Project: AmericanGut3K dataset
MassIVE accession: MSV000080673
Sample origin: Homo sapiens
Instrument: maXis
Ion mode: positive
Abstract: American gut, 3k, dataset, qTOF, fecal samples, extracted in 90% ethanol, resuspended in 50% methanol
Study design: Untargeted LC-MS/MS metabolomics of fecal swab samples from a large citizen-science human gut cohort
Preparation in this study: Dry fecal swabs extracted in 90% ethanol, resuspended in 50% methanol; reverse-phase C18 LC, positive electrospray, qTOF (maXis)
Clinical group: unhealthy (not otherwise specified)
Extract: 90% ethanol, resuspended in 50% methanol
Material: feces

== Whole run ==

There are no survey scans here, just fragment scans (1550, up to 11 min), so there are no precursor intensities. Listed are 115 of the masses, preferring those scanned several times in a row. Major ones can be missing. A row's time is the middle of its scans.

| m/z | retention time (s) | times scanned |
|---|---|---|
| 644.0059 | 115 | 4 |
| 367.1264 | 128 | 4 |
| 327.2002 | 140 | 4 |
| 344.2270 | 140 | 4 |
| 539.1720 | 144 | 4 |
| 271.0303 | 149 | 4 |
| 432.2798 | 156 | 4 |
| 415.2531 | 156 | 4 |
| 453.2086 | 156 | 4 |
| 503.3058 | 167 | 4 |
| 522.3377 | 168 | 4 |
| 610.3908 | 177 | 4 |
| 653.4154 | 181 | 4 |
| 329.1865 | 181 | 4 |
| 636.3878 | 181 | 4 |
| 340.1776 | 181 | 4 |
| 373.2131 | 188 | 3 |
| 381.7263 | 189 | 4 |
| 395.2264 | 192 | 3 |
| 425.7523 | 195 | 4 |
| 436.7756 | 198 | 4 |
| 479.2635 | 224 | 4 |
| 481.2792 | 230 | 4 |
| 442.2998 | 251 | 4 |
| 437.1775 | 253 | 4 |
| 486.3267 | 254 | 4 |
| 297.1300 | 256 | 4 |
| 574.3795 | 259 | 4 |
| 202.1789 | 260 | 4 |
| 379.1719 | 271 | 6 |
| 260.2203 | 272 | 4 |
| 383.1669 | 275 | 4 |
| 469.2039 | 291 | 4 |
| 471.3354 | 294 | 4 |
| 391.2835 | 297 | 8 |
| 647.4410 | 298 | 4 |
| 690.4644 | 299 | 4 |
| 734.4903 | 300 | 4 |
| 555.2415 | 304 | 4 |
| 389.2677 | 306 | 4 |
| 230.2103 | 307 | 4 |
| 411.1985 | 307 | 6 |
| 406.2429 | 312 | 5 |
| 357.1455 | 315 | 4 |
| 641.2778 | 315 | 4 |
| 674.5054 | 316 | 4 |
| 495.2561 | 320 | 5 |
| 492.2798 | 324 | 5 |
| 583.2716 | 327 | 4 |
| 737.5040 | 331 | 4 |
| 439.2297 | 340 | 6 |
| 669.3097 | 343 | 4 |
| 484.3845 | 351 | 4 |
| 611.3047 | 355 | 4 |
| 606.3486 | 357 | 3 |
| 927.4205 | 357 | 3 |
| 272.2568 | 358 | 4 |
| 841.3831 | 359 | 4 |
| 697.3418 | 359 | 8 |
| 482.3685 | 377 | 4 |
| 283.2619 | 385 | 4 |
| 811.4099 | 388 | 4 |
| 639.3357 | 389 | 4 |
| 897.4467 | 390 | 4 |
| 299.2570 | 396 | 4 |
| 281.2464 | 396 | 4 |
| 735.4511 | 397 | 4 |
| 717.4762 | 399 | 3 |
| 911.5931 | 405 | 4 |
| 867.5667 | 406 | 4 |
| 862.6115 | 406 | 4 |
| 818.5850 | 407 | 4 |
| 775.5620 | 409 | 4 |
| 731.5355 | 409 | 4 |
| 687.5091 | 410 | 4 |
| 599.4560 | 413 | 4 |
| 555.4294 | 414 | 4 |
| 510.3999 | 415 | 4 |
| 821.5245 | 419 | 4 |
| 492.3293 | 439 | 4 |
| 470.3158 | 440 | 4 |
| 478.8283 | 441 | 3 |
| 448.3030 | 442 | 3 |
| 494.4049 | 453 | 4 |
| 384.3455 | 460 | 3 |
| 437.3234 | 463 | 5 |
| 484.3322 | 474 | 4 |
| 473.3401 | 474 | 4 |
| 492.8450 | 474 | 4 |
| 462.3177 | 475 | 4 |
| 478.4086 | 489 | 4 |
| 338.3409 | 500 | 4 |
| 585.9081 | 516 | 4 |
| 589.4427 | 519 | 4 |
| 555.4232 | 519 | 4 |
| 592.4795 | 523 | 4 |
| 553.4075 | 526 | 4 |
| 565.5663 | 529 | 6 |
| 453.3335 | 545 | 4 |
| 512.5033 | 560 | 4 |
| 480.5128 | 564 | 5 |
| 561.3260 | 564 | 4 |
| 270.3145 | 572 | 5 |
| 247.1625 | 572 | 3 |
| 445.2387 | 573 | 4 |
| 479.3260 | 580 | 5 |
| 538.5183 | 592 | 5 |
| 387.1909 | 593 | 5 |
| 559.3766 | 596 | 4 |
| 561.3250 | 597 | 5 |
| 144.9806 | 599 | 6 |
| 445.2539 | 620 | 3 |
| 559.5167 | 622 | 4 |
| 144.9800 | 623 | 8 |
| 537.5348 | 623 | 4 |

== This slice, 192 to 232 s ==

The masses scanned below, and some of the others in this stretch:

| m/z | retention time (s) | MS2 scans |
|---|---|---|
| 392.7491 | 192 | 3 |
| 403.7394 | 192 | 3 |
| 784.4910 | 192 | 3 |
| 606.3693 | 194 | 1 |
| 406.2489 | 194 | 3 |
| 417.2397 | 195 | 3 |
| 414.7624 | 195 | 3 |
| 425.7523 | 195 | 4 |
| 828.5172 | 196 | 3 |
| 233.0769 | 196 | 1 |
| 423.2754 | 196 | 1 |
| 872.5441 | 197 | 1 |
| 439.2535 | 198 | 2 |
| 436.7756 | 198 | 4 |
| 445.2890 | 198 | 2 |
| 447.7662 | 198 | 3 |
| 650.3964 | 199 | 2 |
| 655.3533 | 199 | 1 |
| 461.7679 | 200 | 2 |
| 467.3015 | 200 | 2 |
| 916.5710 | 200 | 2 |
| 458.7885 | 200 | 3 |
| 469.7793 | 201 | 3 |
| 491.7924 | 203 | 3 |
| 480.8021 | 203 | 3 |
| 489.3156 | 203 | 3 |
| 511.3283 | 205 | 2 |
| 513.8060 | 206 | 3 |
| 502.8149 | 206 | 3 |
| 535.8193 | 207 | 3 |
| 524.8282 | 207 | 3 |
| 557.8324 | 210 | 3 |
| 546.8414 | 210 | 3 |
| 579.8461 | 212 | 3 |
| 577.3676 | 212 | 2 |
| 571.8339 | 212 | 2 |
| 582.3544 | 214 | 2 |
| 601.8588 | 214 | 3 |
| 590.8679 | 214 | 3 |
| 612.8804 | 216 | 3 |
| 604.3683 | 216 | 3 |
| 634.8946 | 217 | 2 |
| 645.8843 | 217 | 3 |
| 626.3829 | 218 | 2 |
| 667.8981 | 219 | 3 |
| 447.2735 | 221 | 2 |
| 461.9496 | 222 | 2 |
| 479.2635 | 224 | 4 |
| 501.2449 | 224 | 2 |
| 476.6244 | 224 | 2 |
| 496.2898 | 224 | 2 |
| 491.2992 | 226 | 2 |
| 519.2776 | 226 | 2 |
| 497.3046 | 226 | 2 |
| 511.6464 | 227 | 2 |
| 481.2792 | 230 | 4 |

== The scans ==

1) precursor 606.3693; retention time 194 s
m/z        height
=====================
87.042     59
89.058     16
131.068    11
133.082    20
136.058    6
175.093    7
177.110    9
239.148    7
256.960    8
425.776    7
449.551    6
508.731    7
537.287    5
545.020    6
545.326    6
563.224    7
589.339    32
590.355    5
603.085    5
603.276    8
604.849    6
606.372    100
The ion is C26H56NO14+.

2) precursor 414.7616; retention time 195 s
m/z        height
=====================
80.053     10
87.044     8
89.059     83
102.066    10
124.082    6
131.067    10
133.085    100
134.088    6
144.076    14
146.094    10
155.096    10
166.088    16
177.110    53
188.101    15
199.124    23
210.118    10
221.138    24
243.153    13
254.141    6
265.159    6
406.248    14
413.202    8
By mass alone: 144.076 C5H10N3O2+, 89.059 C4H9O2+, 87.044 C4H7O2+. Possible markers: 89.059 (polyethylene glycol unit).

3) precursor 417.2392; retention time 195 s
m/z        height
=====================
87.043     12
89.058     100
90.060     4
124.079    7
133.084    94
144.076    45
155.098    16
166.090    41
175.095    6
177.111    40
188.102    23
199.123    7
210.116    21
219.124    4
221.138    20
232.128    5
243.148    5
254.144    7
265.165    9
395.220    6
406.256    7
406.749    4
By mass alone: 144.076 C5H10N3O2+, 89.058 C4H9O2+. Possible markers: 89.058 (polyethylene glycol unit).

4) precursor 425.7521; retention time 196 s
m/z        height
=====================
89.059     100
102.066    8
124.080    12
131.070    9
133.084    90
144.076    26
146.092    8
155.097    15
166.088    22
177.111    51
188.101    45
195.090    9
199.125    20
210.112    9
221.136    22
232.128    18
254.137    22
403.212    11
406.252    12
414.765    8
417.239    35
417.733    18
By mass alone: 146.092 C5H12N3O2+, 144.076 C5H10N3O2+, 102.066 C3H8N3O+, 89.059 C4H9O2+. Possible markers: 89.059 (polyethylene glycol unit).

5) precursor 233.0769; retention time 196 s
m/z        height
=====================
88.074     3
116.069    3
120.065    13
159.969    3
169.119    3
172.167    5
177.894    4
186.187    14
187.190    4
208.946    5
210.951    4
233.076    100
Tentative composition C11H14NaO4+. This scan alone may not settle the call.

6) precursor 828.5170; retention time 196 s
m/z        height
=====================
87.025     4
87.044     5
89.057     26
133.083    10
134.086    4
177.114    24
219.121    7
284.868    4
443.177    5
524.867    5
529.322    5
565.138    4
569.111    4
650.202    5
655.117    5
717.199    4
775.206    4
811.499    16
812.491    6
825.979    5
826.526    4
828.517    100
Tentative composition C36H78NO19+.

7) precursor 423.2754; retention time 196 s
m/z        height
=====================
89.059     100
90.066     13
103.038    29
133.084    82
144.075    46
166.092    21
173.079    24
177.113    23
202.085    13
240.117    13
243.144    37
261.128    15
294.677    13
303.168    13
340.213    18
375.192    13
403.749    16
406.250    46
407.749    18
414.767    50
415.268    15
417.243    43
Neutral losses: NH3 to 406.250. By mass alone: 103.038 C4H7O3+, 89.059 C4H9O2+. Possible markers: 89.059 (polyethylene glycol unit).

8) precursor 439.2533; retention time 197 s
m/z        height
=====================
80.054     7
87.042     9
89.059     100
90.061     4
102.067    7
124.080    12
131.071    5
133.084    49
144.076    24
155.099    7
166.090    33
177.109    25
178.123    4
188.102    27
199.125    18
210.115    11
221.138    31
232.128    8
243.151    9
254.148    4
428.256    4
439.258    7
Tentative composition C20H39O10+. Another ion of the same compound would help confirm this. Much of the strong signal is not assigned to this ion.

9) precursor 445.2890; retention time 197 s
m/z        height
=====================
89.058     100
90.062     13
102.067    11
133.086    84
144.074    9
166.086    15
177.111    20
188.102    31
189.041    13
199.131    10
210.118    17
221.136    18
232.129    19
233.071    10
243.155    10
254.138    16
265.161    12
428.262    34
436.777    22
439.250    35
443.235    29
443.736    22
Neutral losses: NH3 to 428.262. By mass alone: 89.058 C4H9O2+. Possible markers: 89.058 (polyethylene glycol unit).

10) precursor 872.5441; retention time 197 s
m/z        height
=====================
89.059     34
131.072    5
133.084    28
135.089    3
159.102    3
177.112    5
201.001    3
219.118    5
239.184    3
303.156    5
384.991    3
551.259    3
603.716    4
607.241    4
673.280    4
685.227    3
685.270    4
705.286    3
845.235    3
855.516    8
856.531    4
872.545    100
Likely OCCOCCOCCOCCOCCOCCOCCOCCOCCOCCOCCOCCOCCOCCOCCOCCOCCOCCOCCO (C38H78O20, [M+NH4]+).

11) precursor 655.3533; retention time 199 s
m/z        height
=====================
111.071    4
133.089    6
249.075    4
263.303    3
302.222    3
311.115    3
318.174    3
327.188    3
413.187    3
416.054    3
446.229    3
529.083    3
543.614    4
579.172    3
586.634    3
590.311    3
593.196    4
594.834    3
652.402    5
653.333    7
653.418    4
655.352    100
Tentative composition C28H56NaO15+. Another ion of the same compound would help confirm this.

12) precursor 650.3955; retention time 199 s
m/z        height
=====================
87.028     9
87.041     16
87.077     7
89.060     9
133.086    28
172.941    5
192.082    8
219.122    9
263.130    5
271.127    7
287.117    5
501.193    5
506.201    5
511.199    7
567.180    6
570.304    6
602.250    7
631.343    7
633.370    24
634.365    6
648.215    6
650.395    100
Tentative composition C28H60NO15+.

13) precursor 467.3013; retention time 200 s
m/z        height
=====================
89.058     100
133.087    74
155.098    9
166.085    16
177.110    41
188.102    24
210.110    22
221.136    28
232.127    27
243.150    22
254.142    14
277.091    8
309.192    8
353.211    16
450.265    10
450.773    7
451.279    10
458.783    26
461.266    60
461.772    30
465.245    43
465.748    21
Tentative composition C26H43O7+. This scan alone may not settle the call. Much of the strong signal is not assigned to this ion.

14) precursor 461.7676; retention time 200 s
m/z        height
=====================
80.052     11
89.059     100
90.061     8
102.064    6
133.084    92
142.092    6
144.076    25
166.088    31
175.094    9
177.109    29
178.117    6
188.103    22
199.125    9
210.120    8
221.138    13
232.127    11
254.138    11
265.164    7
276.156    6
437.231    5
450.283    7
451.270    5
By mass alone: 144.076 C5H10N3O2+, 89.059 C4H9O2+. Possible markers: 89.059 (polyethylene glycol unit).

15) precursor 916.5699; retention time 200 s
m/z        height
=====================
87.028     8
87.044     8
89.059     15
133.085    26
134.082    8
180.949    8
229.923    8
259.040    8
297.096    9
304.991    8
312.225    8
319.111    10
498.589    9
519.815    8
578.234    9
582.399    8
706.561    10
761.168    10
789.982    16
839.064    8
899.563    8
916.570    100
Tentative composition C40H86NO21+. This scan alone may not settle the call.

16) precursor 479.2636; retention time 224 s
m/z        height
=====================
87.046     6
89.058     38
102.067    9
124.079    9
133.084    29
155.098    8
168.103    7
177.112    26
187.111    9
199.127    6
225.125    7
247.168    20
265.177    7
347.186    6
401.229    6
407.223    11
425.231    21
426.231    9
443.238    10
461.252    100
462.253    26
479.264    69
Tentative composition C26H39O8+. This scan alone may not settle the call. Estimated probability 0.82.
Peaks:
479.264 = C26H39O8+ precursor
461.252 = C26H37O7+
425.231 = C26H33O5+
407.223 = C26H31O4+
401.229 = C24H33O5+
347.186 = C20H27O5+
247.168 = C16H23O2+
187.111 = C13H15O+
177.112 = C8H17O4+

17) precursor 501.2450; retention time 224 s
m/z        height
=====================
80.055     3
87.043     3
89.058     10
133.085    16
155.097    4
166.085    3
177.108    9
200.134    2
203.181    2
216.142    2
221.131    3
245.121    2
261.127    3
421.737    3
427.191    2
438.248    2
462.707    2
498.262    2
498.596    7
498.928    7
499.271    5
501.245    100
Tentative composition C26H38NaO8+. Another ion of the same compound would help confirm this.

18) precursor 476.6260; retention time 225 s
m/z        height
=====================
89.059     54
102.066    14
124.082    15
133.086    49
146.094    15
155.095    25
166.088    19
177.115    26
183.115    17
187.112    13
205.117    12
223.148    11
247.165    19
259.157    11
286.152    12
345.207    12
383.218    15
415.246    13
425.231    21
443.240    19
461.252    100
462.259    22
By mass alone: 89.059 C4H9O2+. Possible markers: 89.059 (polyethylene glycol unit).

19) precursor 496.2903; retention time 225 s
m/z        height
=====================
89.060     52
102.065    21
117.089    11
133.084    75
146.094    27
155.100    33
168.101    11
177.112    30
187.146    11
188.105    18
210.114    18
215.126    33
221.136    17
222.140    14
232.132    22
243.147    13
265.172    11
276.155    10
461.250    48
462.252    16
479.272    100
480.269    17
Tentative composition C26H42NO8+. Another ion of the same compound would help confirm this.

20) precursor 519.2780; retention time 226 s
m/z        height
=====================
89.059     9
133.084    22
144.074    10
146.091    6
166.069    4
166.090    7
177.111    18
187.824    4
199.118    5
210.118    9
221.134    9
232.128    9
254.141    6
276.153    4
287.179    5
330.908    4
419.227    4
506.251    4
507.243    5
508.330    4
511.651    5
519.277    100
Tentative composition C25H43O11+. This scan alone may not settle the call.

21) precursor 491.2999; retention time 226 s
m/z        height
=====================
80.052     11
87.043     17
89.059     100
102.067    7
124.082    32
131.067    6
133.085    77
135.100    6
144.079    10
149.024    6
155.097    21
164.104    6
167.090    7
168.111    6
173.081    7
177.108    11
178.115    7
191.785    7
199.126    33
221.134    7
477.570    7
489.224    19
Tentative composition C28H43O7+. This scan alone may not settle the call. Estimated probability 0.75.
Peaks:
173.081 = C8H13O4+

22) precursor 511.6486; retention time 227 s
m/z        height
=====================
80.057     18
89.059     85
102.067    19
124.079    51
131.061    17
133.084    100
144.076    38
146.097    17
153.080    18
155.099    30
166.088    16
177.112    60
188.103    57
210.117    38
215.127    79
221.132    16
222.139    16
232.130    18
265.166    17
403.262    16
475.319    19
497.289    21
By mass alone: 146.097 C10H12N+, 89.059 C4H9O2+. Possible markers: 89.059 (polyethylene glycol unit).

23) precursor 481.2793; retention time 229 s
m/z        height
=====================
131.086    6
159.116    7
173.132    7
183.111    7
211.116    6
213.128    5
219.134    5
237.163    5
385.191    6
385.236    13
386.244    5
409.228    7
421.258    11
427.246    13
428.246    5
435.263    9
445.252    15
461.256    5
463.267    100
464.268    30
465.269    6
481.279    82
Likely formula C26H40O8 ([M+H]+, ion C26H41O8+). This scan alone may not settle the call. Estimated probability 0.76.
Peaks:
481.279 = C26H41O8+ precursor
463.267 = C26H39O7+
427.246 = C26H35O5+
421.258 = C24H37O6+
385.236 = C24H33O4+
237.163 = C18H21+
211.116 = C8H19O6+
173.132 = C13H17+
159.116 = C12H15+
131.086 = C10H11+

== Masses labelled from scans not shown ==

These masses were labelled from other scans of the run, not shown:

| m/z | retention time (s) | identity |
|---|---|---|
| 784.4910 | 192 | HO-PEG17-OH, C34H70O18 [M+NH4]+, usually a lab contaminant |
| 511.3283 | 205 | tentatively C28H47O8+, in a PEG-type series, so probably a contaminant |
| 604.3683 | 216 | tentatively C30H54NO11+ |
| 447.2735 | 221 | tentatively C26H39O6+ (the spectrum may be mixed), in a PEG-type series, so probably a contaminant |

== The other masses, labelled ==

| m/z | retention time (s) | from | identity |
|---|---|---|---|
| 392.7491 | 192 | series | likely an ethoxylated polymer, one of a series 44.026 Da apart in neutral mass |
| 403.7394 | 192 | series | likely an ethoxylated polymer, one of a series 44.026 Da apart in neutral mass |
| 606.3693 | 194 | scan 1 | probably C26H56NO14+, in a PEG-type series, so probably a contaminant |
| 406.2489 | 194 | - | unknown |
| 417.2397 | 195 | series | likely an ethoxylated polymer, one of a series 44.026 Da apart in neutral mass |
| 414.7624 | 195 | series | likely an ethoxylated polymer, one of a series 44.026 Da apart in neutral mass |
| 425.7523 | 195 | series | likely an ethoxylated polymer, one of a series 44.026 Da apart in neutral mass |
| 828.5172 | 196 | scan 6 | tentatively C36H78NO19+ |
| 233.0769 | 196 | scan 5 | tentatively C11H14NaO4+ |
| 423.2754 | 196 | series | likely an ethoxylated polymer, one of a series 44.026 Da apart in neutral mass |
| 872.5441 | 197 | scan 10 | likely OCCOCCOCCOCCOCCOCCOCCOCCOCCOCCOCCOCCOCCOCCOCCOCCOCCOCCOCCO, C38H78O20 [M+NH4]+, usually a lab contaminant |
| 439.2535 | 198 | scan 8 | tentatively C20H39O10+ (the spectrum may be mixed), in a PEG-type series, so probably a contaminant |
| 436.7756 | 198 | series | likely an ethoxylated polymer, one of a series 44.026 Da apart in neutral mass |
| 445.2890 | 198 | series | likely an ethoxylated polymer, one of a series 44.026 Da apart in neutral mass |
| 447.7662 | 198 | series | likely an ethoxylated polymer, one of a series 44.026 Da apart in neutral mass |
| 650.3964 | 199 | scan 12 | tentatively C28H60NO15+, in a PEG-type series, so probably a contaminant |
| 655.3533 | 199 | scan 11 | tentatively C28H56NaO15+ |
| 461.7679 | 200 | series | likely an ethoxylated polymer, one of a series 44.026 Da apart in neutral mass |
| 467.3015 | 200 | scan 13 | tentatively C26H43O7+ (the spectrum may be mixed), in a PEG-type series, so probably a contaminant |
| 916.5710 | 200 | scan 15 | tentatively C40H86NO21+ |
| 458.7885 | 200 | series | likely an ethoxylated polymer, one of a series 44.026 Da apart in neutral mass |
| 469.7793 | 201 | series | likely an ethoxylated polymer, one of a series 44.026 Da apart in neutral mass |
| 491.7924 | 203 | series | likely an ethoxylated polymer, one of a series 44.026 Da apart in neutral mass |
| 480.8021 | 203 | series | likely an ethoxylated polymer, one of a series 44.026 Da apart in neutral mass |
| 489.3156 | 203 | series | likely an ethoxylated polymer, one of a series 44.026 Da apart in neutral mass |
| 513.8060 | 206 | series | likely an ethoxylated polymer, one of a series 44.026 Da apart in neutral mass |
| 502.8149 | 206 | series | likely an ethoxylated polymer, one of a series 44.026 Da apart in neutral mass |
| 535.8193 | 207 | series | likely an ethoxylated polymer, one of a series 44.026 Da apart in neutral mass |
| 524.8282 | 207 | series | likely an ethoxylated polymer, one of a series 44.026 Da apart in neutral mass |
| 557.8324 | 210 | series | likely an ethoxylated polymer, one of a series 44.026 Da apart in neutral mass |
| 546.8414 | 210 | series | likely an ethoxylated polymer, one of a series 44.026 Da apart in neutral mass |
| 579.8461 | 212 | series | likely an ethoxylated polymer, one of a series 44.026 Da apart in neutral mass |
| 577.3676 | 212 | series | likely an ethoxylated polymer, one of a series 44.026 Da apart in neutral mass |
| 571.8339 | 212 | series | likely an ethoxylated polymer, one of a series 44.026 Da apart in neutral mass |
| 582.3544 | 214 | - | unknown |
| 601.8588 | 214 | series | likely an ethoxylated polymer, one of a series 44.026 Da apart in neutral mass |
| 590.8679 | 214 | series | likely an ethoxylated polymer, one of a series 44.026 Da apart in neutral mass |
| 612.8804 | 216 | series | likely an ethoxylated polymer, one of a series 44.026 Da apart in neutral mass |
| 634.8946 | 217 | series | likely an ethoxylated polymer, one of a series 44.026 Da apart in neutral mass |
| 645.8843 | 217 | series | likely an ethoxylated polymer, one of a series 44.026 Da apart in neutral mass |
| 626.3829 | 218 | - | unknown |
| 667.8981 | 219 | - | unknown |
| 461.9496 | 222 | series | likely an ethoxylated polymer, one of a series 44.026 Da apart in neutral mass |
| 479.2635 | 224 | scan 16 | tentatively C26H39O8+ |
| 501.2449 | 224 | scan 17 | tentatively C26H38NaO8+ |
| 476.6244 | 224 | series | likely an ethoxylated polymer, one of a series 44.026 Da apart in neutral mass |
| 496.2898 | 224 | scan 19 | tentatively C26H42NO8+ |
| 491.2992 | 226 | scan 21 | tentatively C28H43O7+, in a PEG-type series, so probably a contaminant |
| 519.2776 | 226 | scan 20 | tentatively C25H43O11+ |
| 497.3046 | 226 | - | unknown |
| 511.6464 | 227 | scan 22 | unknown |
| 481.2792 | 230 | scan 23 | probably C26H40O8 [M+H]+ |